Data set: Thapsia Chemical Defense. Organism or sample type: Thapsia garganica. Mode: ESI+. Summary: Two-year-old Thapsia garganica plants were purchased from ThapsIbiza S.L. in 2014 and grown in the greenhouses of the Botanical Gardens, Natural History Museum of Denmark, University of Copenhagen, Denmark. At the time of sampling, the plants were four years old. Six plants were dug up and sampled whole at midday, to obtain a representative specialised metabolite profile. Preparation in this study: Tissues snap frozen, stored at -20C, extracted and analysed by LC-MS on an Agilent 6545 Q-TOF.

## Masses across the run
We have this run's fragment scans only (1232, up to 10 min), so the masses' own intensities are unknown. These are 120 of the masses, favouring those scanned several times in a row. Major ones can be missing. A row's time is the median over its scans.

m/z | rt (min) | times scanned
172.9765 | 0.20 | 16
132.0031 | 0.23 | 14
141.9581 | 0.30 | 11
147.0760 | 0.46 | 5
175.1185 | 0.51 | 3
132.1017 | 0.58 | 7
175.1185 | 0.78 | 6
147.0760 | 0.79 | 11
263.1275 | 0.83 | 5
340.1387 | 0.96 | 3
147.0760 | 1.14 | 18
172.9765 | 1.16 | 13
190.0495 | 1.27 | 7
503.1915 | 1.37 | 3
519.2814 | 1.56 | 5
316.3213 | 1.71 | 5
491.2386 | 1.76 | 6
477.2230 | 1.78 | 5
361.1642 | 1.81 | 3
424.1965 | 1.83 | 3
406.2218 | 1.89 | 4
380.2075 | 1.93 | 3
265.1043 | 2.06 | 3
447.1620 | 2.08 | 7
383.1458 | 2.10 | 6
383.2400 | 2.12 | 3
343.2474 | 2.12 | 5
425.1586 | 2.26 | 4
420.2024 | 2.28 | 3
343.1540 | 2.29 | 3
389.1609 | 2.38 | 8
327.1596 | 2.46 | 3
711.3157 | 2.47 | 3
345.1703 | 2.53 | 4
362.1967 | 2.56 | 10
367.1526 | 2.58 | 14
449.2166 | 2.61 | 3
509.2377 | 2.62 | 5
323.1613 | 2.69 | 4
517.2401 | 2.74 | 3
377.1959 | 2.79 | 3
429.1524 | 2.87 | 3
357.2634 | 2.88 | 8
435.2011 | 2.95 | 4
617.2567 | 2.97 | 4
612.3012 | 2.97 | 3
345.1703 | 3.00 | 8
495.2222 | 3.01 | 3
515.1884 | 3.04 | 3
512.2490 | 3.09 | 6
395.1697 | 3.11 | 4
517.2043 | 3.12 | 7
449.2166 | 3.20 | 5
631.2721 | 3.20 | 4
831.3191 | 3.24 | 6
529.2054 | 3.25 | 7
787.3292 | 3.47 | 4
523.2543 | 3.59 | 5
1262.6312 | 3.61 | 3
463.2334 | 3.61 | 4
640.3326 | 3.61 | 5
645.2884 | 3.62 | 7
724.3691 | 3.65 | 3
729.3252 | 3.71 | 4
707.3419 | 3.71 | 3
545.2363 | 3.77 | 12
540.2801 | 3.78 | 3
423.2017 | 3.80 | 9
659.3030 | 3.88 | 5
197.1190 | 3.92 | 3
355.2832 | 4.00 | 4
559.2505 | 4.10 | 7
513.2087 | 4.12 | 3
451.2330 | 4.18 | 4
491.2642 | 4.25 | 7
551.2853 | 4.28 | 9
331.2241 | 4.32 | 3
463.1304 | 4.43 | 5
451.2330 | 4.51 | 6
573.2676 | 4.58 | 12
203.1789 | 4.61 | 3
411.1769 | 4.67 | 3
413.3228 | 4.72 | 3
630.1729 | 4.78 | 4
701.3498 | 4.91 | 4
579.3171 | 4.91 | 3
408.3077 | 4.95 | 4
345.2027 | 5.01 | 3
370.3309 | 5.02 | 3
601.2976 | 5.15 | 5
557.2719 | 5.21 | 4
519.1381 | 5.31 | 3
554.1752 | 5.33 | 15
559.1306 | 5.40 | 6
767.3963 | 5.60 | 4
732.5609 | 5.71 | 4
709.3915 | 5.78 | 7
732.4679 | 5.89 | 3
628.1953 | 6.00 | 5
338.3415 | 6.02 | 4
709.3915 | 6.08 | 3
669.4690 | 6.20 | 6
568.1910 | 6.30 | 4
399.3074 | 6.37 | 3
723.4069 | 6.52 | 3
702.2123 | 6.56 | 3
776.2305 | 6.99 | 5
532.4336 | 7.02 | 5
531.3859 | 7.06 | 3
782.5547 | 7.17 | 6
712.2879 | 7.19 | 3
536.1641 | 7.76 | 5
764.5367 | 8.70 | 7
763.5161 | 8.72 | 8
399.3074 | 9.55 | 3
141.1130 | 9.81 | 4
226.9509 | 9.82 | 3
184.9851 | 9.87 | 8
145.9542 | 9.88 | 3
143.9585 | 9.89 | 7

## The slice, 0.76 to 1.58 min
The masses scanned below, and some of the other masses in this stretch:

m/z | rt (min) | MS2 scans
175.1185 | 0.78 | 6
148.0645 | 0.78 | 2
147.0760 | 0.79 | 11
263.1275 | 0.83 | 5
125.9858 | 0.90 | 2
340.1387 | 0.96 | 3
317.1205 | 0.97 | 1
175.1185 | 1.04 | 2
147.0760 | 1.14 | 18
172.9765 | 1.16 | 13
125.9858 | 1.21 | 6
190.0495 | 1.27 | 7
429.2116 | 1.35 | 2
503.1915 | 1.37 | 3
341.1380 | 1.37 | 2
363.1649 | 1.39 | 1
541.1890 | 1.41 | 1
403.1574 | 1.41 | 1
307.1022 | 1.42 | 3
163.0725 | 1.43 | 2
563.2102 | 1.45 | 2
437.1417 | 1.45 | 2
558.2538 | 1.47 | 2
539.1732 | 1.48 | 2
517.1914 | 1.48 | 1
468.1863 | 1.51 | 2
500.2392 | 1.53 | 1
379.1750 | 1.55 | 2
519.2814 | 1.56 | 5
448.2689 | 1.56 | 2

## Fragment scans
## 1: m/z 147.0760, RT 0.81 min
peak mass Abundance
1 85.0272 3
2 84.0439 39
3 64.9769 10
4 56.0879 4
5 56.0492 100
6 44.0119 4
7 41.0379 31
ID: Assigned product ions: 84.0439 C4H6NO+, 56.0492 C3H6N+, 41.0379 C3H5+. [M+H]+ of C5H10N2O3, probably Glutamine, NC(=O)CCC(N)C(=O)O. (p = 0.87).
Candidates for C5H10N2O3 [M+H]+, with the chance of each: Glutamine, NC(=O)CCC(N)C(=O)O 0.87; something else 0.13

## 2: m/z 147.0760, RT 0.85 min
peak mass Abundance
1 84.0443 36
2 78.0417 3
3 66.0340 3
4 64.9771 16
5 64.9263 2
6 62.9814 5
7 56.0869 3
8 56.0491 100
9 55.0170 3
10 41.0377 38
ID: Assigned product ions: 84.0443 C4H6NO+, 56.0491 C3H6N+, 41.0377 C3H5+. [M+H]+ of C5H10N2O3, probably Glutamine, NC(=O)CCC(N)C(=O)O. (p = 0.87). Likely class: Carboxylic acids and derivatives.
Candidates for C5H10N2O3 [M+H]+, with the chance of each: Glutamine, NC(=O)CCC(N)C(=O)O 0.87; something else 0.13

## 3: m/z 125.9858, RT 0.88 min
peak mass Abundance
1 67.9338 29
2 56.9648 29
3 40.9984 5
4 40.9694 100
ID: Reads as inorganic or metal-containing ion. (p = 0.80)

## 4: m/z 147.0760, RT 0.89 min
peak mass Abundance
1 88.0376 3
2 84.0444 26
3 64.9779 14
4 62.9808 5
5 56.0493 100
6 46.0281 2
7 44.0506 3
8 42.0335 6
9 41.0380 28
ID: Assigned ions: 84.0444 C4H6NO+, 56.0493 C3H6N+, 41.0380 C3H5+. [M+H]+ of C5H10N2O3, probably Glutamine, NC(=O)CCC(N)C(=O)O. (p = 0.86). Likely class: Carboxylic acids and derivatives.
Candidates for C5H10N2O3 [M+H]+, with the chance of each: Glutamine, NC(=O)CCC(N)C(=O)O 0.86; something else 0.14

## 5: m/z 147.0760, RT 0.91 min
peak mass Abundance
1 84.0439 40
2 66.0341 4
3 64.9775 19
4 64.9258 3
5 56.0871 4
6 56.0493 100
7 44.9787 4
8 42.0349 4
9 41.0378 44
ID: [M+H]+ of C5H10N2O3, probably Glutamine, NC(=O)CCC(N)C(=O)O. (p = 0.87). Likely class: Carboxylic acids and derivatives.
Candidates for C5H10N2O3 [M+H]+, with the chance of each: Glutamine, NC(=O)CCC(N)C(=O)O 0.87; something else 0.13

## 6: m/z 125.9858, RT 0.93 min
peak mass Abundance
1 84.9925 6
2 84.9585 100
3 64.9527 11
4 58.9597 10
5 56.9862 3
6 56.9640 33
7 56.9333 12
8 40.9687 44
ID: Reads as inorganic or metal-containing ion. (p = 0.80)

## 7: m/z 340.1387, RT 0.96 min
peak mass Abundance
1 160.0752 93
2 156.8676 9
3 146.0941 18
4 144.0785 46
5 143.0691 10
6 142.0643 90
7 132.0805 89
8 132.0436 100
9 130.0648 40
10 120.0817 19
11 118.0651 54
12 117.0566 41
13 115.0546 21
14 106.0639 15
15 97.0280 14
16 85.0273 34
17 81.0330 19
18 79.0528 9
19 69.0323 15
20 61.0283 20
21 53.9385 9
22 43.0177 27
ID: Neutral losses: C6H12O6 to 160.0752. Peaks explained: 160.0752 C10H10NO+, 142.0643 C10H8N+, 132.0805 C9H10N+, 132.0436 C8H6NO+, 130.0648 C9H8N+, 118.0651 C8H8N+. C16H22NO7+; most likely C16H21NO7 as [M+H]+. No structure assigned. (p = 0.81).
Candidates for C16H21NO7 [M+H]+, with the chance of each: OCC1OC(N2c3ccccc3C3(O)CCOC23)C(O)C(O)C1O 0.21; 5-hydroxytryptophol glucuronide, OCCc1c[nH]c2ccc(OC3OC(CO)C(O)C(O)C3O)cc12 0.06; something else 0.73

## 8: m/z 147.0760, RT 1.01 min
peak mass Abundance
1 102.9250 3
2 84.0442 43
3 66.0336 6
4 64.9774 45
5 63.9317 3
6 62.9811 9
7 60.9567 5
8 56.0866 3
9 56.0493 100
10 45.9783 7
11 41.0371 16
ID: Tentatively Glutamine, NC(=O)CCC(N)C(=O)O (C5H10N2O3, [M+H]+). (p = 0.60). Likely class: Carboxylic acids and derivatives. This scan alone may not settle the call.
Candidates for C5H10N2O3 [M+H]+, with the chance of each: Glutamine, NC(=O)CCC(N)C(=O)O 0.60; 4-amino-4-formamidobutanoic acid, NC(CCC(=O)O)NC=O 0.03; [(1R)-1,4-diamino-4-oxobutyl] formate, NC(=O)CCC(N)OC=O 0.03; something else 0.34

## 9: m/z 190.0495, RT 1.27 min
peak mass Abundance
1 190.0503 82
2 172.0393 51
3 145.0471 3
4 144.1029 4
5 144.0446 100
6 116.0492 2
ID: Neutral losses: H2O to 172.0393, CH2O2 to 144.0446. Assigned product ions: 172.0393 C10H6NO2+, 144.0446 C9H6NO+. [M+H]+ of C10H7NO3, probably Kynurenic acid, O=C(O)c1cc(=O)c2ccccc2[nH]1. (p = 0.78).
Candidates for C10H7NO3 [M+H]+, with the chance of each: Kynurenic acid, O=C(O)c1cc(=O)c2ccccc2[nH]1 0.78; 8-hydroxy-2-quinolinecarboxylic acid, O=C(O)c1ccc2cccc(O)c2n1 0.04; something else 0.18

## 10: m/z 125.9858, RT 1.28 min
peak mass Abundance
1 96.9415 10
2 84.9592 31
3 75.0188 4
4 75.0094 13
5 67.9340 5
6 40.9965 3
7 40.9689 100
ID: Reads as inorganic or metal-containing ion. (p = 0.80)

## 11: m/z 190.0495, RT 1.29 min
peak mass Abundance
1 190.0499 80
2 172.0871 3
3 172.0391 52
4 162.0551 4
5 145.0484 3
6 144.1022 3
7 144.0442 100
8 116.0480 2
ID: Neutral losses: H2O to 172.0391, CH2O2 to 144.0442. Assigned ions: 172.0391 C10H6NO2+, 144.0442 C9H6NO+. [M+H]+ of C10H7NO3, probably Kynurenic acid, O=C(O)c1cc(=O)c2ccccc2[nH]1. (p = 0.78).
Candidates for C10H7NO3 [M+H]+, with the chance of each: Kynurenic acid, O=C(O)c1cc(=O)c2ccccc2[nH]1 0.78; 8-hydroxy-2-quinolinecarboxylic acid, O=C(O)c1ccc2cccc(O)c2n1 0.04; something else 0.18

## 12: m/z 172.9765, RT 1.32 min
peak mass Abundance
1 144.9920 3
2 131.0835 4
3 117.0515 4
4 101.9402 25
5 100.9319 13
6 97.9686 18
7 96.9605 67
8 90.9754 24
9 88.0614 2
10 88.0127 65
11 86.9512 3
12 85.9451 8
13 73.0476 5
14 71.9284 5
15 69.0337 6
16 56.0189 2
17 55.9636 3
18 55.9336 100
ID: Reads as inorganic or metal-containing ion. (p = 0.80)

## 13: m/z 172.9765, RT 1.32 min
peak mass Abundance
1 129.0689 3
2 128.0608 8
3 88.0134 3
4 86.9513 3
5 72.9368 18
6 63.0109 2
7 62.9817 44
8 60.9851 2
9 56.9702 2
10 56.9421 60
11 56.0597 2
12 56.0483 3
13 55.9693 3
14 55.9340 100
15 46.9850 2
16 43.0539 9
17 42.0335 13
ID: Reads as inorganic or metal-containing ion. (p = 0.80)

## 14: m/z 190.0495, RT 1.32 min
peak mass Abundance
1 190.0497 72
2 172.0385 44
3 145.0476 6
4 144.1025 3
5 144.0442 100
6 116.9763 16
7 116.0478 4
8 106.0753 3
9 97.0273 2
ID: Neutral losses: H2O to 172.0385, CH2O2 to 144.0442. [M+H]+ of C10H7NO3, probably Kynurenic acid, O=C(O)c1cc(=O)c2ccccc2[nH]1. (p = 0.77).
Candidates for C10H7NO3 [M+H]+, with the chance of each: Kynurenic acid, O=C(O)c1cc(=O)c2ccccc2[nH]1 0.77; 8-hydroxy-2-quinolinecarboxylic acid, O=C(O)c1ccc2cccc(O)c2n1 0.04; something else 0.19

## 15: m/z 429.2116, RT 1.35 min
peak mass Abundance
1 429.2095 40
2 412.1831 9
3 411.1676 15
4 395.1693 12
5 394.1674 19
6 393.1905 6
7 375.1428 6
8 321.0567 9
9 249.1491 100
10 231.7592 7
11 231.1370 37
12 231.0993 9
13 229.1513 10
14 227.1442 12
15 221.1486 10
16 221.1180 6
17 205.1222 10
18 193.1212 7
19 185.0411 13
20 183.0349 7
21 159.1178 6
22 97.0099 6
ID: Neutral losses: C6H12O6 to 249.1491. Peaks explained: 395.1693 C20H27O8+, 249.1491 C15H21O3+, 231.1370 C15H19O2+, 231.0993 C14H15O3+, 205.1222 C13H17O2+, 193.1212 C12H17O2+. Best ion formula, uncertain: C21H33O9+. (p = 0.59)

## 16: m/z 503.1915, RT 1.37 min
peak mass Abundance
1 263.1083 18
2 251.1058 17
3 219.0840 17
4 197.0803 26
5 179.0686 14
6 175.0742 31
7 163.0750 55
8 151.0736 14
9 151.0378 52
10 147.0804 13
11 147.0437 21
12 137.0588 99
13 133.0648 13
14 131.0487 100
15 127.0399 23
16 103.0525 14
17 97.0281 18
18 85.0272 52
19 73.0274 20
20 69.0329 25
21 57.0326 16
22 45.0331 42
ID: Fragment formulas: 163.0750 C10H11O2+, 151.0378 C8H7O3+, 137.0588 C8H9O2+, 131.0487 C9H7O+. Best ion formula, uncertain: C26H31O10+. (p = 0.86)

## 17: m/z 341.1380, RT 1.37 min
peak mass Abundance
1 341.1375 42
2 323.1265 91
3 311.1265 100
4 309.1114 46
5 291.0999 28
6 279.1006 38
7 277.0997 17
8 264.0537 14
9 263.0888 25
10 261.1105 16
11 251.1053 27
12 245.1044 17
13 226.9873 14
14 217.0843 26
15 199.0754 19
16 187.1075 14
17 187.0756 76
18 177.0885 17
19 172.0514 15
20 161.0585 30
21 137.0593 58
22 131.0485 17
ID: Neutral losses: H2O to 323.1265, CH2O to 311.1265, CH4O to 309.1114, C6H6 to 263.0888. No confident formula. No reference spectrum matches.

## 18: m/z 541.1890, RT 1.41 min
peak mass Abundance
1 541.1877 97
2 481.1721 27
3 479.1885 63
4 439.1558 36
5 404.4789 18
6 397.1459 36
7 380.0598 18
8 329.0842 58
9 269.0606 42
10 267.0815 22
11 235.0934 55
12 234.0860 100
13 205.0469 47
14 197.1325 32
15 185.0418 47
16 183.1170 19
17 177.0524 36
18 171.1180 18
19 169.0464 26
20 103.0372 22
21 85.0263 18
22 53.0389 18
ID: Peaks explained: 479.1885 C22H32NaO10+, 235.0934 C11H16NaO4+, 205.0469 C9H10NaO4+, 197.1325 C15H17+, 185.0418 C6H10NaO5+, 177.0524 C8H10NaO3+. Best ion formula, uncertain: C23H34NaO13+. (p = 0.61)

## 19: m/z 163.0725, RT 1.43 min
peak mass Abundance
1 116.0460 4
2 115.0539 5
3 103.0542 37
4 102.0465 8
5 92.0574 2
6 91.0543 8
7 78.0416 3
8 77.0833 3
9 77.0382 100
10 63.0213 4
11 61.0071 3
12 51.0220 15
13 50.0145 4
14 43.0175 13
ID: Assigned product ions: 103.0542 C8H7+, 77.0382 C6H5+, 51.0220 C4H3+. Best ion formula, uncertain: C10H11O2+. (p = 0.69)

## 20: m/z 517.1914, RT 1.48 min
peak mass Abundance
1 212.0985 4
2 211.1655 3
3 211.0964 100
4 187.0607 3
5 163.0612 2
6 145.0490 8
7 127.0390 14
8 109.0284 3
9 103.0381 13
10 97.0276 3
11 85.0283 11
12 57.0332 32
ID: Fragments: 211.0964 C11H15O4+, 127.0390 C6H7O3+, 57.0332 C3H5O+. Composition C23H33O13+; not identified further. (p = 0.97)

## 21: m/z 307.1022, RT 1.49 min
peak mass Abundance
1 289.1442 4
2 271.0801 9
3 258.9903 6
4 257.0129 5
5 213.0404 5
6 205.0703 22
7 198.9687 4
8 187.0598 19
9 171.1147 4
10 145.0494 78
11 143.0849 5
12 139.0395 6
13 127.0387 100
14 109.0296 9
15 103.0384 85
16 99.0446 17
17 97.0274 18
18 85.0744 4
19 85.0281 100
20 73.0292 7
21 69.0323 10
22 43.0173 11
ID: Assigned product ions: 127.0387 C6H7O3+, 103.0384 C4H7O3+, 85.0281 C4H5O2+. Composition C12H19O9+; not identified further. (p = 1.00)

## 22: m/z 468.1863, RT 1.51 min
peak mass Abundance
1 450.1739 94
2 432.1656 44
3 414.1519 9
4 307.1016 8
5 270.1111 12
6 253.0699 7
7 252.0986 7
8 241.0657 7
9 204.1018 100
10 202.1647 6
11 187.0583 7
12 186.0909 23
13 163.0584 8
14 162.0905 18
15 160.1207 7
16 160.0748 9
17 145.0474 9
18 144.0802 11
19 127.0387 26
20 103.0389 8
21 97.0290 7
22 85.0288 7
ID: Assigned ions: 450.1739 C22H28NO9+, 432.1656 C22H26NO8+, 204.1018 C12H14NO2+, 127.0387 C6H7O3+. C22H30NO10+; most likely C22H29NO10 as [M+H]+. No structure assigned. (p = 0.95).
Candidates for C22H29NO10 [M+H]+, with the chance of each: CC(O)(CC(=O)O)CC(=O)OCC1OC(OCCc2c[nH]c3ccccc23)C(O)C(O)C1O (in silico) 0.22; something else 0.78

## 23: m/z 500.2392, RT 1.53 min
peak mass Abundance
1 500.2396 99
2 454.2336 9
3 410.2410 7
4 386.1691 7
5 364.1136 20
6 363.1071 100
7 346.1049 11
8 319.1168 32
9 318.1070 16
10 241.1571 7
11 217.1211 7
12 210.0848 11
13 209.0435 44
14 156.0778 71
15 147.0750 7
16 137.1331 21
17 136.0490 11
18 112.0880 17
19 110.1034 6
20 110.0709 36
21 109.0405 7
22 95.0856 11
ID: Assigned ions: 364.1136 C16H18N3O7+, 319.1168 C17H19O6+, 318.1070 C15H16N3O5+, 209.0435 C10H9O5+, 137.1331 C10H17+, 110.0709 C5H8N3+. C26H34N3O7+; most likely C26H33N3O7 as [M+H]+. No structure assigned. (p = 0.91)

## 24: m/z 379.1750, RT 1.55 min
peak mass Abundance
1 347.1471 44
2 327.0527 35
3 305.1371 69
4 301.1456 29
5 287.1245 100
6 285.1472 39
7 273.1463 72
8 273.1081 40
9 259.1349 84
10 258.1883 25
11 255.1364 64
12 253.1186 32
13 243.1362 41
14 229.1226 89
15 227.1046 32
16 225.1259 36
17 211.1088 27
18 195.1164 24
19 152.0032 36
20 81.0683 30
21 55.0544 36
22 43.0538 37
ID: Neutral losses: CH4O to 347.1471. Assigned ions: 273.1463 C17H21O3+, 229.1226 C15H17O2+. C20H27O7+; most likely C20H26O7 as [M+H]+. No structure assigned.

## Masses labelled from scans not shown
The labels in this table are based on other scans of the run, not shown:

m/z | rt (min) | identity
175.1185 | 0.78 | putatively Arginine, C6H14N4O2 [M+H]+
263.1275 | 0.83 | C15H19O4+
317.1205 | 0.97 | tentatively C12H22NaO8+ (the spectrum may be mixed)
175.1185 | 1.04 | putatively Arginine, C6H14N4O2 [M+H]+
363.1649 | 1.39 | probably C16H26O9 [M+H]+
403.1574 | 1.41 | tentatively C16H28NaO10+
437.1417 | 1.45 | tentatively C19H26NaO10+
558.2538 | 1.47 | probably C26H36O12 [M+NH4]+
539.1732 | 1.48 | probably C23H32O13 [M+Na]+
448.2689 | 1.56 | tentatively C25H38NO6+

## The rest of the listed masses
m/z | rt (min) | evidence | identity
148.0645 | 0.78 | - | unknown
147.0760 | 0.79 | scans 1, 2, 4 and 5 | likely Glutamine, C5H10N2O3 [M+H]+
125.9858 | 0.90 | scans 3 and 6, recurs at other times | probably an inorganic or metal-containing ion (perhaps background, or a peak's tail)
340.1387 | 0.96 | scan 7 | probably C16H21NO7 [M+H]+
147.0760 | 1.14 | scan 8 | tentatively Glutamine, C5H10N2O3 [M+H]+
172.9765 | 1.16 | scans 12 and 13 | probably an inorganic or metal-containing ion
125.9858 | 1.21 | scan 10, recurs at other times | probably an inorganic or metal-containing ion (perhaps background, or a peak's tail)
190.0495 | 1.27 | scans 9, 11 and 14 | likely Kynurenic acid, C10H7NO3 [M+H]+
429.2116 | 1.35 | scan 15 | tentatively C21H33O9+
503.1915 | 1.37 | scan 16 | tentatively C26H31O10+
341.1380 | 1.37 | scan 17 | unknown
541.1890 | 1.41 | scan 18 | tentatively C23H34NaO13+
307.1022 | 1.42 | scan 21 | C12H19O9+
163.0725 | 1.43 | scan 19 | tentatively C10H11O2+
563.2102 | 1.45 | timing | probably [M+Na]+ of the molecule that gives 558.2538 (C26H36O12)
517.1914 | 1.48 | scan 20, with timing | probably [M+H]+ of the molecule that gives 539.1732 (C23H32O13)
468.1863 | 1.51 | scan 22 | probably C22H29NO10 [M+H]+
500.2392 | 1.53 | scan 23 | probably C26H33N3O7 [M+H]+
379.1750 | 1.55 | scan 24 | probably C20H26O7 [M+H]+
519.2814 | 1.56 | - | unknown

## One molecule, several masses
- At 1.47 min, 2 masses probably come from one molecule, C26H36O12: 558.2538 [M+NH4]+ and 563.2102 [M+Na]+.
- At 1.48 min, 2 masses probably come from one molecule, C23H32O13: 539.1732 [M+Na]+ and 517.1914 [M+H]+.